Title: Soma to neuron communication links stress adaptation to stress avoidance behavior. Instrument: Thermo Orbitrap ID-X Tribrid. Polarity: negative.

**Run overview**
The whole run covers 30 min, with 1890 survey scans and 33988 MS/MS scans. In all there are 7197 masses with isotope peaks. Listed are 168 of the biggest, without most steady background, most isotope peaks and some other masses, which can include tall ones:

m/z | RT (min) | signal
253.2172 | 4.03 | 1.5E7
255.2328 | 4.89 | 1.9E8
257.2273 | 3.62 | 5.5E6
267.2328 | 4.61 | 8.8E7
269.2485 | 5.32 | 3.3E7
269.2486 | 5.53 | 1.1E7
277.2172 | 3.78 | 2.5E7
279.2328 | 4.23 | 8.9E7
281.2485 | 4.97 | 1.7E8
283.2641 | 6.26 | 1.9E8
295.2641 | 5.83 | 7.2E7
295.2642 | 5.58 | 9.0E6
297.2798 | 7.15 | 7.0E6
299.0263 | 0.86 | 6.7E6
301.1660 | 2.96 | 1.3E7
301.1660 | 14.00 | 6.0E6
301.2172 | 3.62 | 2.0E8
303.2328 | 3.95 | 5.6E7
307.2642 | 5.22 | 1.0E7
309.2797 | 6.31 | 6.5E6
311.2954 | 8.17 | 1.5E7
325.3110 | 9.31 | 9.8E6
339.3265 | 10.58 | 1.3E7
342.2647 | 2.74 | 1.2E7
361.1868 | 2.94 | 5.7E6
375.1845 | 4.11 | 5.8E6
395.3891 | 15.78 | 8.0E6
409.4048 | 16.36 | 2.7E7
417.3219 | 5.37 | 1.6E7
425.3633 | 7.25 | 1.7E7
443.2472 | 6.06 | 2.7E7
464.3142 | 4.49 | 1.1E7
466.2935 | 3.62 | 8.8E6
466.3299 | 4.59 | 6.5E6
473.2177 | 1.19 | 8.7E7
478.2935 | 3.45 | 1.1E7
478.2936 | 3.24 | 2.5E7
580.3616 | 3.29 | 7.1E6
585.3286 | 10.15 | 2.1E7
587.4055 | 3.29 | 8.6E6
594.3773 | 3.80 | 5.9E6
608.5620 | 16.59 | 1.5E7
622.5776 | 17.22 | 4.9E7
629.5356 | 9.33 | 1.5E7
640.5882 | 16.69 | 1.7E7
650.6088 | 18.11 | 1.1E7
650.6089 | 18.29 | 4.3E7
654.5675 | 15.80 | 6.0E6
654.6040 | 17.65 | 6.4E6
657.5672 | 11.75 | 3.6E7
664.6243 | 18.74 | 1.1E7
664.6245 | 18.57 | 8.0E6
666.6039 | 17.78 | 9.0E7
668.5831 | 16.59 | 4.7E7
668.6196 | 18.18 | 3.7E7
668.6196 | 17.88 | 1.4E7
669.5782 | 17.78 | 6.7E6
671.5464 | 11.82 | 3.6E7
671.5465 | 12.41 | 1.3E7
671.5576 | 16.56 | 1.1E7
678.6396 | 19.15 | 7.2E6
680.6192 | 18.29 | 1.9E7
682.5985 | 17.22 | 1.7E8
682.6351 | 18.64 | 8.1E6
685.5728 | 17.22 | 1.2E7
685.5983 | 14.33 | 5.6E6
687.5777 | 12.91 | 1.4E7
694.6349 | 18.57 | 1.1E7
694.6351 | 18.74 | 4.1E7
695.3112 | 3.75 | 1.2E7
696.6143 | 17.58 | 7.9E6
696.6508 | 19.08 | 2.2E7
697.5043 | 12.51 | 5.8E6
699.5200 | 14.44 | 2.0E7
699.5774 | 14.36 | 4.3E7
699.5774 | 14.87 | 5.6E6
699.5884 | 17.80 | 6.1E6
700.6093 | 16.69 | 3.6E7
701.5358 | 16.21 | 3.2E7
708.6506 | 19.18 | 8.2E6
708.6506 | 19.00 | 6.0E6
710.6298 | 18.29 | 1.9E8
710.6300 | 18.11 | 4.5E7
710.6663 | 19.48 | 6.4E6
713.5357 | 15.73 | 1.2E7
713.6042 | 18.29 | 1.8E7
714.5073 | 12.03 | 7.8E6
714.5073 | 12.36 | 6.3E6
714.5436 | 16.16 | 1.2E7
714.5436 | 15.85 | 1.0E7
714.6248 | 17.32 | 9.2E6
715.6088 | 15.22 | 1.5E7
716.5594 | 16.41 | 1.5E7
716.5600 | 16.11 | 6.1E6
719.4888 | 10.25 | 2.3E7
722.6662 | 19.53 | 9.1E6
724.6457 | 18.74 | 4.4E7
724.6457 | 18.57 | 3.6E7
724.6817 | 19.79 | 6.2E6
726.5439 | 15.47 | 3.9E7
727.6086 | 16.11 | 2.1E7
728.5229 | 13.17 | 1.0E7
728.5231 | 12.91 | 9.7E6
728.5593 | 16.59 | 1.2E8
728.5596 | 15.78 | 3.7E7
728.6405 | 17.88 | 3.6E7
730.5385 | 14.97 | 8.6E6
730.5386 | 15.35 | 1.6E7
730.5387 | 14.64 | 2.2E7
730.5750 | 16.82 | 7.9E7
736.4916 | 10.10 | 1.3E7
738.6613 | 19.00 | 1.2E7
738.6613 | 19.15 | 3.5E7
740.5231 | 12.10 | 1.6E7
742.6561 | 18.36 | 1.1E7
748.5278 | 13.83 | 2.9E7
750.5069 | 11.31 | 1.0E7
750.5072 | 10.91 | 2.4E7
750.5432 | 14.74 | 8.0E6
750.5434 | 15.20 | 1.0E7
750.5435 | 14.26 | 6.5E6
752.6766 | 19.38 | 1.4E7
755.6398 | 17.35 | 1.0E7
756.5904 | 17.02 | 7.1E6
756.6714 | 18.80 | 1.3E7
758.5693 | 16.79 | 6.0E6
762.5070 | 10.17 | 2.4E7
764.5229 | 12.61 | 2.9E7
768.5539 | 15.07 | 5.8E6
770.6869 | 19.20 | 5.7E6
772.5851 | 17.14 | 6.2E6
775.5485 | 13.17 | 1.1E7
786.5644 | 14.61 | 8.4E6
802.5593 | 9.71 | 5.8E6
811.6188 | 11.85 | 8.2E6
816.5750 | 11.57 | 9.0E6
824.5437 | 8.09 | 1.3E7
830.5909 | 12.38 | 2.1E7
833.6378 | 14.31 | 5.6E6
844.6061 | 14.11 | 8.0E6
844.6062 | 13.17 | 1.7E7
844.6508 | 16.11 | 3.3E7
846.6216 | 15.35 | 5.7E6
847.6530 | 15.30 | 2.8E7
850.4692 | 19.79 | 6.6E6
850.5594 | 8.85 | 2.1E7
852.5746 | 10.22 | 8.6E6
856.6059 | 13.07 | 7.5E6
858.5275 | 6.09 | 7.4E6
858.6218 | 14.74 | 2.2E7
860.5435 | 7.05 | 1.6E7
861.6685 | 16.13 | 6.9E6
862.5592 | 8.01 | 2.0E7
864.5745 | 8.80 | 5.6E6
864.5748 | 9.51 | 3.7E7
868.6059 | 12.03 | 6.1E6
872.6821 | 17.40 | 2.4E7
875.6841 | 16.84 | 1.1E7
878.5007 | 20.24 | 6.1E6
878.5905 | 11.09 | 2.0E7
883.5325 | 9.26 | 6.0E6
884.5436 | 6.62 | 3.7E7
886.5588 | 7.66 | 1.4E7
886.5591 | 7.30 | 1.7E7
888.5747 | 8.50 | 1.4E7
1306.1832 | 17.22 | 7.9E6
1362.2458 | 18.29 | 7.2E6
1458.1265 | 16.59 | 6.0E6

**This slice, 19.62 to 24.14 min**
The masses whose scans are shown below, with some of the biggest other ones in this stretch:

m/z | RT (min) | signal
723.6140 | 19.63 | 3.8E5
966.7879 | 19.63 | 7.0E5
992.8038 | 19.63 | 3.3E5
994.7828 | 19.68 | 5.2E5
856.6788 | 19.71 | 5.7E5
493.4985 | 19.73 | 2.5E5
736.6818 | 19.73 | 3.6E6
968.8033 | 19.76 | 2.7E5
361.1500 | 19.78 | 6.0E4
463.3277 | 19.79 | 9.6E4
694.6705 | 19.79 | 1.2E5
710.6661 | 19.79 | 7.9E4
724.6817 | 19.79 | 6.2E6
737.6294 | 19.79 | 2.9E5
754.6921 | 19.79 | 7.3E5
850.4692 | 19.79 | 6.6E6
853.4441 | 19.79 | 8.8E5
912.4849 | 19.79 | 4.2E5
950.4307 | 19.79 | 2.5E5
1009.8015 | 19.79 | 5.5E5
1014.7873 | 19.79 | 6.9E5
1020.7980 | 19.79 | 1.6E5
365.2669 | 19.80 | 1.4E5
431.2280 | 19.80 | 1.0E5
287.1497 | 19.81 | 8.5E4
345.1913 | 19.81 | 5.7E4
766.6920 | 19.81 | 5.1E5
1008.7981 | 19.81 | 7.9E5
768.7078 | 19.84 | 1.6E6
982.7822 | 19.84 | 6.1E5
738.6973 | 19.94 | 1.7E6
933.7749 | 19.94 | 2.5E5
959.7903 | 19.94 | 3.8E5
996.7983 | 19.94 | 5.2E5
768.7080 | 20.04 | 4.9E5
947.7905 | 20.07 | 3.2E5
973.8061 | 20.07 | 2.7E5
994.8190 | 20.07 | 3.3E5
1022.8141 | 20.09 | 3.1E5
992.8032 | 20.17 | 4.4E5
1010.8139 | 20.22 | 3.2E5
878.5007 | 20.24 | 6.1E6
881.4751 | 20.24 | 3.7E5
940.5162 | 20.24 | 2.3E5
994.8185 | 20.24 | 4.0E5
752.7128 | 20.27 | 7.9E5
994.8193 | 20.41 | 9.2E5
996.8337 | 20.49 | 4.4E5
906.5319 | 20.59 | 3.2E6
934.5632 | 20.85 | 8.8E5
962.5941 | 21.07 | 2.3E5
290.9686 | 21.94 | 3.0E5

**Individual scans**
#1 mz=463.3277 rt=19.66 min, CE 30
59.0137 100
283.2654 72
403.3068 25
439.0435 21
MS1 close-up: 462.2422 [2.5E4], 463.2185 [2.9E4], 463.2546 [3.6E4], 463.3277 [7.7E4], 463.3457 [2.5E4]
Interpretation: Ion formula C24H47O8-; adduct and structure open. This ion alone may not settle the call. Confidence 0.93.
Annotated peaks:
  403.3068: C22H43O6- (C2H4O2 lost)
  59.0137: C2H3O2-

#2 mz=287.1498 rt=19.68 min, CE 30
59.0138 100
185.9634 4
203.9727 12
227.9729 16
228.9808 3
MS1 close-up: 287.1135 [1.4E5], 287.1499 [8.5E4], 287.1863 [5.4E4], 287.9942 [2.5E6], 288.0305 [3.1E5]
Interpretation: Ion formula probably C14H23O6-. Confidence 0.57. The spectrum may be mixed.
Annotated peaks:
  59.0138: C2H3O2-

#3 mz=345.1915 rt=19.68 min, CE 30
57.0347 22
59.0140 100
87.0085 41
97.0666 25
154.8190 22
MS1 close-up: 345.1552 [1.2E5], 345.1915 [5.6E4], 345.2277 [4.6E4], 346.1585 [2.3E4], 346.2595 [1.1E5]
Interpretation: Ion formula C17H29O7-; adduct and structure open. Confidence 0.93.
Annotated peaks:
  97.0666: C6H9O-
  87.0085: C3H3O3-
  59.0140: C2H3O2-
  57.0347: C3H5O-

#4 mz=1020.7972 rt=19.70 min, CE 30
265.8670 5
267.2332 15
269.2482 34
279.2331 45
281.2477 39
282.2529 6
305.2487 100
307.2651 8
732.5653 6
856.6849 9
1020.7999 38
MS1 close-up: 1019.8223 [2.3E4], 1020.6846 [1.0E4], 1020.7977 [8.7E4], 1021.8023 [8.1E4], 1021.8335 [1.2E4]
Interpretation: Ion C60H111NO9P-, likely [M-H]- of C60H112NO9P; structure open. Confidence 0.76.
Structure candidates for C60H112NO9P [M-H]-, most likely first:
  CCC=CCC=CCC=CCCCCCCCCCC(=O)OC(COC(=O)CCCCCCCCCCCCCCCC)COP(=O)(O)OCCNC(=O)CCCCCCCCCCCCCCCCC, p=0.16
  CCCCCC=CCC=CCC=CCCCCCCC(=O)OCC(COP(=O)(O)OCCNC(=O)CCCCCCCCCCCCCCCCC)OC(=O)CCCCCCCCCCCCCCCC, p=0.09
  none of these, p=0.75
Annotated peaks:
  1020.7999: C60H111NO9P- (precursor)
  307.2651: C20H35O2-
  305.2487: C20H33O2-
  281.2477: C18H33O2-
  279.2331: C18H31O2-
  269.2482: C17H33O2-
  267.2332: C17H31O2-

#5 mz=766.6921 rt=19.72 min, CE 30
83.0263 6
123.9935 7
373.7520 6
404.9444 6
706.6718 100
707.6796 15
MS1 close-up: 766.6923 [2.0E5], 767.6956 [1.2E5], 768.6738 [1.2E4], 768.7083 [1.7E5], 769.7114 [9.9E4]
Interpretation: Tentatively the lipid Cer 46:1;O3 (C46H91NO4, [M+HCOO]-). Confidence 0.55.
Annotated peaks:
  706.6718: C45H88NO4- (C2H4O2 lost)

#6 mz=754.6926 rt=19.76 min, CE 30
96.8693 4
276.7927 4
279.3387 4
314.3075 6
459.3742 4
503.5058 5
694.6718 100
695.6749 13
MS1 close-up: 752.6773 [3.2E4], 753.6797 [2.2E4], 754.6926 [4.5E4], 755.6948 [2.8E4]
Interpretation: Lipid Cer 44:0;O3 (C44H89NO4, [M+CH3COO]-); chains and positions are not fixed. Confidence 0.97.
Annotated peaks:
  694.6718: C44H88NO4- (C2H4O2 lost)

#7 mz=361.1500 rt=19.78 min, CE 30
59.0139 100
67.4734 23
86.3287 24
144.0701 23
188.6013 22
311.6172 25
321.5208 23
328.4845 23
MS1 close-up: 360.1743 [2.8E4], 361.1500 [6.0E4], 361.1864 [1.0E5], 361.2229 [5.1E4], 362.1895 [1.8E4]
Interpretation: Ion formula probably C16H25O9-. This ion alone may not settle the call. Some main peaks are unassigned, so the spectrum may be mixed. The spectrum may be mixed.

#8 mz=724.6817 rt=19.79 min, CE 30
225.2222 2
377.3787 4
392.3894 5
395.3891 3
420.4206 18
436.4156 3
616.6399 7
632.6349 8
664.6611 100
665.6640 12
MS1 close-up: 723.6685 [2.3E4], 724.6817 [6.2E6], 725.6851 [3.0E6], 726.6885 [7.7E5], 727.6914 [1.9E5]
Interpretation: Ion formula C45H90NO5-; adduct and structure open. Confidence 1.00. Class: Sphingolipids.
Annotated peaks:
  664.6611: C43H86NO3- (C2H4O2 lost)
  632.6349: C42H82NO2- (C3H8O3 lost)
  616.6399: C42H82NO- (C3H8O4 lost)
  420.4206: C28H54NO-
  392.3894: C26H50NO-
  377.3787: C26H49O-

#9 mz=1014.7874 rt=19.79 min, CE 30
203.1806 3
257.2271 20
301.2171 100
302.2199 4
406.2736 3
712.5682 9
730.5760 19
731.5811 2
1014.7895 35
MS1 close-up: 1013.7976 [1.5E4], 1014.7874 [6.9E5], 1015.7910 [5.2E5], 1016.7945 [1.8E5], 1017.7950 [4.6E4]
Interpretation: Ion C61H109NO8P-, likely [M-H]- of C61H110NO8P; structure open. Confidence 0.97. Class: Glycerophospholipids.
Annotated peaks:
  1014.7895: C61H109NO8P- (precursor)
  730.5760: C41H81NO7P-
  301.2171: C20H29O2-
  257.2271: C19H29-

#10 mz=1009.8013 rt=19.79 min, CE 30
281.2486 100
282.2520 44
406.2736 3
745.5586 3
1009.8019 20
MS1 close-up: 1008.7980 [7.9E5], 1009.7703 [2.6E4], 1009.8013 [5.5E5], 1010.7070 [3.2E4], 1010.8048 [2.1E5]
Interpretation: Ion formula probably C59H111NO9P-. The selected precursor is its M+1 isotope peak. Confidence 0.69.

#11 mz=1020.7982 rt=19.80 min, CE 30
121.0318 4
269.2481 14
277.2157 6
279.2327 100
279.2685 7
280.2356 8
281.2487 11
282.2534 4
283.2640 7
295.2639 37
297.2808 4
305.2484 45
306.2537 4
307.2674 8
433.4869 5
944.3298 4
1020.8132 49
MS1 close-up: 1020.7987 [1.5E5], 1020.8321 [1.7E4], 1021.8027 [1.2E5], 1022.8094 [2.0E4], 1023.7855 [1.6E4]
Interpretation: [M-H]- of C60H112NO9P; a weak lead is CCC=CCC=CCC=CCCCCCCCCCC(=O)OC(COC(=O)CCCCCCCCCCCCCCCC)COP(=O)(O)OCCNC(=O)CCCCCCCCCCCCCCCCC or something close to it. Confidence 0.50.
Structure candidates for C60H112NO9P [M-H]-, most likely first:
  CCC=CCC=CCC=CCCCCCCCCCC(=O)OC(COC(=O)CCCCCCCCCCCCCCCC)COP(=O)(O)OCCNC(=O)CCCCCCCCCCCCCCCCC, p=0.16
  CCCCCC=CCC=CCC=CCCCCCCC(=O)OCC(COP(=O)(O)OCCNC(=O)CCCCCCCCCCCCCCCCC)OC(=O)CCCCCCCCCCCCCCCC, p=0.09
  none of these, p=0.75
Annotated peaks:
  305.2484: C20H33O2-
  295.2639: C19H35O2-
  283.2640: C18H35O2-
  281.2487: C18H33O2-
  279.2685: C19H35O-
  279.2327: C18H31O2-
  269.2481: C17H33O2-

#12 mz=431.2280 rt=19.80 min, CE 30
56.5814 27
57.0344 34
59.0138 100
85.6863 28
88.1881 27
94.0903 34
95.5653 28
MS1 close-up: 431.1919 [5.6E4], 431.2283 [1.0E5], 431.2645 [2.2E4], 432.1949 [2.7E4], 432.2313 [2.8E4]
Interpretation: Ion formula probably C21H35O9-. This scan alone may not settle the call. Some main peaks are unassigned, so the spectrum may be mixed.

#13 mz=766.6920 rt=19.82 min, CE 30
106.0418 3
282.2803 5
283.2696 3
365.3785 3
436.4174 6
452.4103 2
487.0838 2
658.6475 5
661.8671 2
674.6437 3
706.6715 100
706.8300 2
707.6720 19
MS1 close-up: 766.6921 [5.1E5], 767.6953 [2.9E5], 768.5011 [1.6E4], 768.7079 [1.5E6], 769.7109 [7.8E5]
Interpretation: Tentatively the lipid Cer 45:1;O3 (C45H89NO4, [M+CH3COO]-). Confidence 0.60.
Annotated peaks:
  706.6715: C45H88NO4- (C2H4O2 lost)
  282.2803: C18H36NO-

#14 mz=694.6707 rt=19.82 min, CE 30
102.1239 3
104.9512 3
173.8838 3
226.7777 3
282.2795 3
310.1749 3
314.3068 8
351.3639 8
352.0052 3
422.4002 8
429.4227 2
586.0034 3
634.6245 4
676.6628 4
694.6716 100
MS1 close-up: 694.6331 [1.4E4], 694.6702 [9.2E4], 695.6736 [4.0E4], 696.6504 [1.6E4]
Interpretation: Elutes with scan 6, and the two masses fit one molecule, C44H89NO4, as [M+CH3COO]- there and [M-H]- here. That would make the ion C44H88NO4-.
Annotated peaks:
  694.6716: C44H88NO4- (precursor)
  676.6628: C44H86NO3- (H2O lost)
  422.4002: C27H52NO2-
  351.3639: C24H47O-
  314.3068: C19H40NO2-
  282.2795: C18H36NO-

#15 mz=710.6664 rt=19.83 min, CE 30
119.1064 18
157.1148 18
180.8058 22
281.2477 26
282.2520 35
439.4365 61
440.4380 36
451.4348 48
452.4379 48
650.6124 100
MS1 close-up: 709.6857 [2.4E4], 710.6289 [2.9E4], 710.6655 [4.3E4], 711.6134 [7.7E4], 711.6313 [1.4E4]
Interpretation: Ion formula probably C44H88NO5-.

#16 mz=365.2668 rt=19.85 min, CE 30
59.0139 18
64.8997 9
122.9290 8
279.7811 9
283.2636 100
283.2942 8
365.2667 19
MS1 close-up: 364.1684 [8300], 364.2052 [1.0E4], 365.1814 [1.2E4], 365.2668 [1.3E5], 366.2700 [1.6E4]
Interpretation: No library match. Candidate ion formulas, none certain: C20H36F3O2-, score 0.13.

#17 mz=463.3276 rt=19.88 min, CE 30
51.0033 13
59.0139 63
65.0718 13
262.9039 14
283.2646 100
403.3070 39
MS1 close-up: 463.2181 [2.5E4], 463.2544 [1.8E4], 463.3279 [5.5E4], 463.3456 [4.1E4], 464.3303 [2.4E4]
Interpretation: Ion formula C24H47O8-; adduct and structure open. This ion alone may not settle the call. Confidence 0.91.
Annotated peaks:
  403.3070: C22H43O6- (C2H4O2 lost)
  283.2646: C18H35O2- (C6H12O6 lost)
  59.0139: C2H3O2-

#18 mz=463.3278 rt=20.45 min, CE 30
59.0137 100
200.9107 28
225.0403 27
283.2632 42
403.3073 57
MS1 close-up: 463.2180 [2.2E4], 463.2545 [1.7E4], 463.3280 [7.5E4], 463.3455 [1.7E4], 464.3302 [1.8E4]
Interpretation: Ion formula C24H47O8-; adduct and structure open. This scan alone may not settle the call. Confidence 0.93.
Annotated peaks:
  403.3073: C22H43O6- (C2H4O2 lost)
  283.2632: C18H35O2- (C6H12O6 lost)
  59.0137: C2H3O2-

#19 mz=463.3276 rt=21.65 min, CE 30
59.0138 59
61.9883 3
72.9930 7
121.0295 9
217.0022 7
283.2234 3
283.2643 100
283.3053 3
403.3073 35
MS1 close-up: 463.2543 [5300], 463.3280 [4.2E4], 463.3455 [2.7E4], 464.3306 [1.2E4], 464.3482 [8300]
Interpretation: Ion formula probably C24H47O8-. This scan alone may not settle the call. Confidence 0.71.
Annotated peaks:
  403.3073: C22H43O6- (C2H4O2 lost)
  283.2643: C18H35O2- (C6H12O6 lost)
  121.0295: C7H5O2-
  72.9930: C2HO3-
  59.0138: C2H3O2-

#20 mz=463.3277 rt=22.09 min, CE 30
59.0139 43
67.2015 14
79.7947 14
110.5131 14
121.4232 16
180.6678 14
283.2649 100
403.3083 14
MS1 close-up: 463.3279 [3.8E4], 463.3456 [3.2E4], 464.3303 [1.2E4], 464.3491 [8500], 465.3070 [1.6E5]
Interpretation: Ion formula C24H47O8-; adduct and structure open. This ion alone may not settle the call. Confidence 0.94.
Annotated peaks:
  283.2649: C18H35O2- (C6H12O6 lost)
  59.0139: C2H3O2-

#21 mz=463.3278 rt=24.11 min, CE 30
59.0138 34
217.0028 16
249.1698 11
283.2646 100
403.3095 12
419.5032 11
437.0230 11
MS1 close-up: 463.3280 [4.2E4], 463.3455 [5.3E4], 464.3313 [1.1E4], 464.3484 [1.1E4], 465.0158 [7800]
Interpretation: Ion formula probably C24H47O8-. This ion alone may not settle the call. Confidence 0.85. The spectrum may be mixed.
Annotated peaks:
  283.2646: C18H35O2- (C6H12O6 lost)
  249.1698: C12H25O5-
  59.0138: C2H3O2-

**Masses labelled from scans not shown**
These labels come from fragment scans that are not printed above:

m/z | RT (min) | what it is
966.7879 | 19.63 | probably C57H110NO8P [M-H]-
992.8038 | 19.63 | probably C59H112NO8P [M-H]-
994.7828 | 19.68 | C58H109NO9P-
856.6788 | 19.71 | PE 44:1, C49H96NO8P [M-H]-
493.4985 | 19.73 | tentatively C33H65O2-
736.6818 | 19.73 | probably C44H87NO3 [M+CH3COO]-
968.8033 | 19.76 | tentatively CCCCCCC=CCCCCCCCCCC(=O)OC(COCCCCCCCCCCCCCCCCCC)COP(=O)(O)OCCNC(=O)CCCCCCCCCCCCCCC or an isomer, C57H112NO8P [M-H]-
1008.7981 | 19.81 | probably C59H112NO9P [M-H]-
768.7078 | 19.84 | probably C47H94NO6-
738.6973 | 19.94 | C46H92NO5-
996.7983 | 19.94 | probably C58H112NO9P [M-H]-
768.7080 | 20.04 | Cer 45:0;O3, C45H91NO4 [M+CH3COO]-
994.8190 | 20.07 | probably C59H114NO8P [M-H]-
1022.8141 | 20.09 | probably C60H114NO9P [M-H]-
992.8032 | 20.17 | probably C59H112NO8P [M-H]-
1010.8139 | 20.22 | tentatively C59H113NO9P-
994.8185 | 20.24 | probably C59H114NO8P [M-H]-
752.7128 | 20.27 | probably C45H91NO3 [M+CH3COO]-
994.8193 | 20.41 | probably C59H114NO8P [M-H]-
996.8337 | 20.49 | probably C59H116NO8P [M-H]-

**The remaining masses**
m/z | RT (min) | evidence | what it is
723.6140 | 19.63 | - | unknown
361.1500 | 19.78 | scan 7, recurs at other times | tentatively C16H25O9- (the spectrum may be mixed) (perhaps background, or a peak's tail)
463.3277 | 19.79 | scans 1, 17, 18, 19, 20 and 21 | probably C24H47O8-
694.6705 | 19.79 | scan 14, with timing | probably [M-H]- of the molecule that gives 754.6921 (Cer 44:0;O3)
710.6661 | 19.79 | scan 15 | tentatively C44H88NO5-
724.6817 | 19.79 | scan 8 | C45H90NO5-
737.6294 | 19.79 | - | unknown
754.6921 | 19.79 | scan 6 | Cer 44:0;O3, C44H89NO4 [M+CH3COO]-
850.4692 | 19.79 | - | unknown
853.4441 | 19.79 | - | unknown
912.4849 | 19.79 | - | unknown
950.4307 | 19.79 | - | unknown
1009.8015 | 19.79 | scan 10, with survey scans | probably an isotope peak of 1008.7981
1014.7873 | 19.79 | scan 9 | probably C61H110NO8P [M-H]-
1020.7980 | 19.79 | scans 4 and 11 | tentatively CCC=CCC=CCC=CCCCCCCCCCC(=O)OC(COC(=O)CCCCCCCCCCCCCCCC)COP(=O)(O)OCCNC(=O)CCCCCCCCCCCCCCCCC or an isomer, C60H112NO9P [M-H]-
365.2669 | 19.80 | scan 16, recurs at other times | unknown (perhaps background, or a peak's tail)
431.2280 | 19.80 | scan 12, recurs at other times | tentatively C21H35O9- (the spectrum may be mixed) (perhaps background, or a peak's tail)
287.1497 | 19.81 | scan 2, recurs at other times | tentatively C14H23O6- (the spectrum may be mixed) (perhaps background, or a peak's tail)
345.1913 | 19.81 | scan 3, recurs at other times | C17H29O7- (perhaps background, or a peak's tail)
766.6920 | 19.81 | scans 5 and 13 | tentatively Cer 46:1;O3, C46H91NO4 [M+HCOO]-
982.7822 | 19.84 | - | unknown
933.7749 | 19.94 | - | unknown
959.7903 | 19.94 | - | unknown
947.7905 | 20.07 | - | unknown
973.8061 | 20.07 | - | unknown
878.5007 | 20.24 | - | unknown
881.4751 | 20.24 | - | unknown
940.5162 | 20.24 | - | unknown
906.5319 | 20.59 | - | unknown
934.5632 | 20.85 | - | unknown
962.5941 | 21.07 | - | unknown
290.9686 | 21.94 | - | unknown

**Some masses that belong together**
- At 19.79 min, 2 masses probably come from one molecule, Cer 44:0;O3 (C44H89NO4): 754.6921 [M+CH3COO]- and 694.6705 [M-H]-.